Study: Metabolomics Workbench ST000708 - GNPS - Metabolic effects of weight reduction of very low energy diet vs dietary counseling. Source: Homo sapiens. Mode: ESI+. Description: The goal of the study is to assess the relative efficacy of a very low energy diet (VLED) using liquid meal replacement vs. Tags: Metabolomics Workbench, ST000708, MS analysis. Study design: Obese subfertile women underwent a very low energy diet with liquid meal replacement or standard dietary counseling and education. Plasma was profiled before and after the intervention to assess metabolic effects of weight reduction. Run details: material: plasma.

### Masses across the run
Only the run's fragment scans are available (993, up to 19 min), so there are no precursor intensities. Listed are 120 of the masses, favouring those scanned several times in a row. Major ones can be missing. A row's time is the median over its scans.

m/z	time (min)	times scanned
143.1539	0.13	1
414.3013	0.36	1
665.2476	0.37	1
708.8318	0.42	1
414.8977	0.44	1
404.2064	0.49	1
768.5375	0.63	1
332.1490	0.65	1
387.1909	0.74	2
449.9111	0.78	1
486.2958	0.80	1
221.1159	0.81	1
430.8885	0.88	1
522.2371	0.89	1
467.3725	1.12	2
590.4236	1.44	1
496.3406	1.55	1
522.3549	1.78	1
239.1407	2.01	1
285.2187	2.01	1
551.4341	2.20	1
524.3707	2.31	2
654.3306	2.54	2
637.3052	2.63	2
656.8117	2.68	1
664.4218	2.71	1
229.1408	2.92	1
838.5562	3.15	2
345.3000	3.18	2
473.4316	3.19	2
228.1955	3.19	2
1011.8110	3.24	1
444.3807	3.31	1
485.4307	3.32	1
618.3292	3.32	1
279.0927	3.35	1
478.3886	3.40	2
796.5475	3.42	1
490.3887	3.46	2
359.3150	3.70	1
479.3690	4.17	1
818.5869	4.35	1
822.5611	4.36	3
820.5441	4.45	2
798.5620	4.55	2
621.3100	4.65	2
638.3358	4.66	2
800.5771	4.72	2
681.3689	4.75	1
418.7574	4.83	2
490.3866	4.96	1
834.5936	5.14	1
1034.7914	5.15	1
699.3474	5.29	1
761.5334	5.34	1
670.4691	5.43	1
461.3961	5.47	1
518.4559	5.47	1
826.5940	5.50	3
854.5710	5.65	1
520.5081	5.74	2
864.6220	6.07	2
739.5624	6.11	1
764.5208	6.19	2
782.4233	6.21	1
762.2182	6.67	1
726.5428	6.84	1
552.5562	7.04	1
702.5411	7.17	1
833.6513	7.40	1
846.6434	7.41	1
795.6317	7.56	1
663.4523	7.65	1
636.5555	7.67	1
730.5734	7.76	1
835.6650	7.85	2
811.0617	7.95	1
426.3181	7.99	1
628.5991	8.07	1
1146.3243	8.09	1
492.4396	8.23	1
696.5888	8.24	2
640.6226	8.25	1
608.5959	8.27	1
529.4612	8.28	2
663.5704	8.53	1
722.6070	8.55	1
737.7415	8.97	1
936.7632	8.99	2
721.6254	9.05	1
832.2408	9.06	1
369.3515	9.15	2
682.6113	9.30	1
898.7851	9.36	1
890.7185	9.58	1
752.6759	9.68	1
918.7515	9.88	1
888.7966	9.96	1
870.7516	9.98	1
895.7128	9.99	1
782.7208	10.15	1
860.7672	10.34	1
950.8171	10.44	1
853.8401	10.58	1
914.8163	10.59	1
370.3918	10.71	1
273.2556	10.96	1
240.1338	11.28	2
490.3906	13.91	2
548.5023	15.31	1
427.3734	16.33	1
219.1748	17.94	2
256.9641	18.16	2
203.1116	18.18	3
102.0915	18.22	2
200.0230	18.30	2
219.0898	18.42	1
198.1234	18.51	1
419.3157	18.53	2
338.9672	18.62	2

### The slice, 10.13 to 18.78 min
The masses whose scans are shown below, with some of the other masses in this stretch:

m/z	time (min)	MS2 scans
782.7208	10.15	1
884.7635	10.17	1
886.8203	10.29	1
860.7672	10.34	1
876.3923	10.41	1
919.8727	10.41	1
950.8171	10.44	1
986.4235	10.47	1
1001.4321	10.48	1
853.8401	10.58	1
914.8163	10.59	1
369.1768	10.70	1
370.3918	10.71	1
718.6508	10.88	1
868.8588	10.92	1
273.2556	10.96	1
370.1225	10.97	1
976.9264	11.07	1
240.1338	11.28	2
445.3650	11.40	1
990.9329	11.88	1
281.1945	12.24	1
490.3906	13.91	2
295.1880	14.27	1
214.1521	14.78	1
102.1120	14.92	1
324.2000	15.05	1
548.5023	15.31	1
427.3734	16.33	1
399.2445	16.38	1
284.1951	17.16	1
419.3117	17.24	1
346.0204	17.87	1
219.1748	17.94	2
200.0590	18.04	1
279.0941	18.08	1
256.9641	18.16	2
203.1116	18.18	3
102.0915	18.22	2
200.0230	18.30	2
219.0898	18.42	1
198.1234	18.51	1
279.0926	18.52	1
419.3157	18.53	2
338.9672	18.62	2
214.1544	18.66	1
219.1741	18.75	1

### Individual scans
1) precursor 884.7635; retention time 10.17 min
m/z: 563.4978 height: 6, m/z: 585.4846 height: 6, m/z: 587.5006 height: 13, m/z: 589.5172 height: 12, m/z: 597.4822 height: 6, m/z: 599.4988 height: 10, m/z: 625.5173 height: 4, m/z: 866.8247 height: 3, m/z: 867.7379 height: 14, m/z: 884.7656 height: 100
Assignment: [M+NH4]+ of TG 53:5, C56H98O6 (rule-based lipid annotation). Sum composition; the individual chains are not resolved.
Assigned peaks:
  884.7656 C56H102NO6+ (precursor)
  867.7379 C56H99O6+ loss of NH3
  625.5173 C41H69O4+
  599.4988 C39H67O4+
  589.5172 C38H69O4+
  587.5006 C38H67O4+
  585.4846 C38H65O4+

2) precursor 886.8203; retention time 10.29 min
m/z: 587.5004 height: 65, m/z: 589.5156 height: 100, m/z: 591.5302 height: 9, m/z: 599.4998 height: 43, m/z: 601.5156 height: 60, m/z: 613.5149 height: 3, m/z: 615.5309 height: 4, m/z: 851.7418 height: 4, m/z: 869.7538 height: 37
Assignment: Tentative composition C57H108NO5+. This ion alone may not settle the call. Confidence 0.56.
Assigned peaks:
  601.5156 C39H69O4+
  591.5302 C38H71O4+
  589.5156 C38H69O4+
  587.5004 C38H67O4+

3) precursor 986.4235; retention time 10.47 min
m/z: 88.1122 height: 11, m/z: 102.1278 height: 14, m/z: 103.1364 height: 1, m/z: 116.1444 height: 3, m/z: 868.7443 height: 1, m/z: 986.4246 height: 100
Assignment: Small ions: 102.1278 C6H16N+, 88.1122 C5H14N+. Formula: undetermined. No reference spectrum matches.

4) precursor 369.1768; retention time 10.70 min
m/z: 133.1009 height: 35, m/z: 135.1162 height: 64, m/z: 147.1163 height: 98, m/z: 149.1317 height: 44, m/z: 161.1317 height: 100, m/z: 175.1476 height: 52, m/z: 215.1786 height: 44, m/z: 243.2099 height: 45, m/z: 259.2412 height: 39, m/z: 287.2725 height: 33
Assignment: Tentative composition C19H26N2NaO4+. This spectrum alone may not be enough to confirm it. Confidence 0.72.
Assigned peaks:
  215.1786 C16H23+ loss of C3H3N2NaO4
  175.1476 C13H19+ loss of C6H7N2NaO4
  161.1317 C12H17+
  149.1317 C11H17+
  147.1163 C11H15+
  135.1162 C10H15+
  133.1009 C10H13+

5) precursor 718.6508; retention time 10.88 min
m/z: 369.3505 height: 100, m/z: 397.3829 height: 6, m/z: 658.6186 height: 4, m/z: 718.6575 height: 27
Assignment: Lipid: CE 22:4 (C49H80O2, [M+NH4]+).
Assigned peaks:
  397.3829 C29H49+
  369.3505 C27H45+

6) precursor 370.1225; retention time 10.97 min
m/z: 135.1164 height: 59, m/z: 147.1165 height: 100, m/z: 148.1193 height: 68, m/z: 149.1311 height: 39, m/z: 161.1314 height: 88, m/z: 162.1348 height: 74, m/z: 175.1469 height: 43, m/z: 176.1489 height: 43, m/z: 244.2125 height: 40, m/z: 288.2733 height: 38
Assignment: Small ions: 161.1314 C12H17+, 147.1165 C11H15+, 135.1164 C10H15+. Formula: undetermined. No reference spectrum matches.

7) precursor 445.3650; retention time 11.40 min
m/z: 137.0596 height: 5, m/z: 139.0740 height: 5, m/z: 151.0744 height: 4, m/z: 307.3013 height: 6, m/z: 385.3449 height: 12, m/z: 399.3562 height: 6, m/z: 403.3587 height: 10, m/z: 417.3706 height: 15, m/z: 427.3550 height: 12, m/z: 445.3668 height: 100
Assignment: Ion formula C29H49O3+; adduct and structure open. Confidence 0.97.
Assigned peaks:
  445.3668 C29H49O3+ (precursor)
  427.3550 C29H47O2+ loss of H2O
  417.3706 C28H49O2+ loss of CO
  385.3449 C27H45O+ loss of C2H4O2
  151.0744 C9H11O2+
  137.0596 C8H9O2+
Possible structures for C29H48O3 [M+H]+ (probability):
  CC(=O)Oc1cc(C)c2c(c1)CCC(C)(CCCC(C)CCCC(C)CCCC(C)C)O2 (0.10)
  CC(=CCC1=C(C)C(=O)C2(C)OC2(C)C1=O)CCCC(C)CCCC(C)CCCC(C)C (0.04)
  something else (0.86)

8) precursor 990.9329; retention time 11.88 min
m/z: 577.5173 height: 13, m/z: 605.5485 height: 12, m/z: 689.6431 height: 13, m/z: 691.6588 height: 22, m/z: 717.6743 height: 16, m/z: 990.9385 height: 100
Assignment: Tentative composition C63H124NO6+.
Assigned peaks:
  990.9385 C63H124NO6+ (precursor)
  717.6743 C47H89O4+
  691.6588 C45H87O4+
  689.6431 C45H85O4+
  605.5485 C39H73O4+
  577.5173 C37H69O4+

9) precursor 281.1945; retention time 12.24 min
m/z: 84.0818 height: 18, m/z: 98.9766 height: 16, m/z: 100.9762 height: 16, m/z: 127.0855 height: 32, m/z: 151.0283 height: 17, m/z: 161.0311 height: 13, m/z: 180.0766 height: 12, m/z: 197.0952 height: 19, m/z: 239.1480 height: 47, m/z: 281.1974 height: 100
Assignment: Losses from the precursor: C3H6 to 239.1480. Formula: undetermined. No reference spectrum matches.

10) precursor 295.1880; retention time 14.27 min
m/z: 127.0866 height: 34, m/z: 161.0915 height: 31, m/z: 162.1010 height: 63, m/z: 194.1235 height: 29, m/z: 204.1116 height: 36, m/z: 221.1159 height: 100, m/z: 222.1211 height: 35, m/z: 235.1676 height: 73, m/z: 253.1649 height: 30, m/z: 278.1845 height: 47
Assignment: Losses from the precursor: C2H4O2 to 235.1676. Formula: undetermined. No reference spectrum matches.

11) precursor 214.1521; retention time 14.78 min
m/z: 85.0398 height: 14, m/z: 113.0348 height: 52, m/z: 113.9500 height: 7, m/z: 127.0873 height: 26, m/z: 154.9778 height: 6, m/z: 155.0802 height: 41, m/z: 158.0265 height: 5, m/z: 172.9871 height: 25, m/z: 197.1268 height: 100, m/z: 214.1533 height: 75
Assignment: Losses from the precursor: NH3 to 197.1268. Formula: undetermined. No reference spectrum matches.

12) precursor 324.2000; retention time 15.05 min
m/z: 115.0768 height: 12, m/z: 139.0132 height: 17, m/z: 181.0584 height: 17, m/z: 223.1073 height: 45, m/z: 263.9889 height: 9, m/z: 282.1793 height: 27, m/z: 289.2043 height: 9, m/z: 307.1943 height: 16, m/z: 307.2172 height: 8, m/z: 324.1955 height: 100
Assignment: Tentative composition C14H30NO7+. This spectrum alone may not be enough to confirm it.

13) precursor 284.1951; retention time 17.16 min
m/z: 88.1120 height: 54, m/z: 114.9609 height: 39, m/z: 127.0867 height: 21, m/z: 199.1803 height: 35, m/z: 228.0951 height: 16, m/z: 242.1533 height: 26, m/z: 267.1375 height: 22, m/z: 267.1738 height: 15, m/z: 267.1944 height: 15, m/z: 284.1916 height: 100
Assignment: Small ions: 127.0867 C6H11N2O+, 88.1120 C5H14N+. Formula: undetermined. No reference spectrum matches.

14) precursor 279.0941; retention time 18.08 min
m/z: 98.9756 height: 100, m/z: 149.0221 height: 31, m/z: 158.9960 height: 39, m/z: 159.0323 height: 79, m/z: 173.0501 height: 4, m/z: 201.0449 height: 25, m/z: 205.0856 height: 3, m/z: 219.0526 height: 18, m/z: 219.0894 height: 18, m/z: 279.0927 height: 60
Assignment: Reads as metal adduct ion. Confidence 0.62.

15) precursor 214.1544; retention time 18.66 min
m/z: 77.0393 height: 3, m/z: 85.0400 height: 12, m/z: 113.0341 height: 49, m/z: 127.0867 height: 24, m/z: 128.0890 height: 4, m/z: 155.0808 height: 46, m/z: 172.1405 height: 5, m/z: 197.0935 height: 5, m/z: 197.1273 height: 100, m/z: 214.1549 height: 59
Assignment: Tentative composition C10H20N3O2+. Confidence 0.74.
Assigned peaks:
  214.1549 C10H20N3O2+ (precursor)
  197.1273 C10H17N2O2+ loss of NH3
  155.0808 C7H11N2O2+ loss of C3H9N
  127.0867 C6H11N2O+ loss of C4H9NO
  113.0341 C4H5N2O2+ loss of C6H15N
  85.0400 C3H5N2O+ loss of C7H15NO

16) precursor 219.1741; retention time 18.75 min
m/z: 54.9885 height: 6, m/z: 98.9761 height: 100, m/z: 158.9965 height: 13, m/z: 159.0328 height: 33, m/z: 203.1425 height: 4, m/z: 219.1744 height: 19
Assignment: Tentative composition C15H23O+. This spectrum alone may not be enough to confirm it. Some main peaks are unassigned, so the spectrum may be mixed.

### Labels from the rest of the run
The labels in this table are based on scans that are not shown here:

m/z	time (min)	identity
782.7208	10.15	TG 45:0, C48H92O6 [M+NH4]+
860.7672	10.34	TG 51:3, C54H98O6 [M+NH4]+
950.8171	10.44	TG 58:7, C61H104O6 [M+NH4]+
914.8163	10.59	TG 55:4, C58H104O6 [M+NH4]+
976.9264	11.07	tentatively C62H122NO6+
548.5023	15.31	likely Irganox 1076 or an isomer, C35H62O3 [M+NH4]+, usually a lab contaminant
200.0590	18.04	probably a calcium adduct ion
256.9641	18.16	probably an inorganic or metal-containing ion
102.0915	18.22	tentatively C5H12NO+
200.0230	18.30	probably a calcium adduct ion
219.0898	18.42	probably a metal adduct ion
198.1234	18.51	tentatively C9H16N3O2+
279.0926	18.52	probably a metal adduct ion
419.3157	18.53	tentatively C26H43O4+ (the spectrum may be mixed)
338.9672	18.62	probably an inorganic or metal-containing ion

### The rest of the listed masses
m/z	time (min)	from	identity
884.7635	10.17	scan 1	TG 53:5, C56H98O6 [M+NH4]+
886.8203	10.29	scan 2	tentatively C57H108NO5+
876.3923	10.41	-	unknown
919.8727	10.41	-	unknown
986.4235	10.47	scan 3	unknown
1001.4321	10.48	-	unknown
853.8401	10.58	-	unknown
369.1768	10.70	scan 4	tentatively C19H26N2NaO4+
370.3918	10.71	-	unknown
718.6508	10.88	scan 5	CE 22:4, C49H80O2 [M+NH4]+
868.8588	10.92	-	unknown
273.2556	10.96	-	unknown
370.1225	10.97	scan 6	unknown
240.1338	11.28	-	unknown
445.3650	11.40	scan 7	C29H49O3+
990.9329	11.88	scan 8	tentatively C63H124NO6+
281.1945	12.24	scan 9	unknown
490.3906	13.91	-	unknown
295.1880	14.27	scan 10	unknown
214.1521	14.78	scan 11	unknown
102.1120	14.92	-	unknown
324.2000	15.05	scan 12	tentatively C14H30NO7+
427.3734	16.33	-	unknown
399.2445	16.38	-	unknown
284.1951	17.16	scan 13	unknown
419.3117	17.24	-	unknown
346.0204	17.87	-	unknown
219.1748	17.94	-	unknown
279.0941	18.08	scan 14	probably a metal adduct ion
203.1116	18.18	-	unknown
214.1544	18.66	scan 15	tentatively C10H20N3O2+
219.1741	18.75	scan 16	tentatively C15H23O+ (the spectrum may be mixed)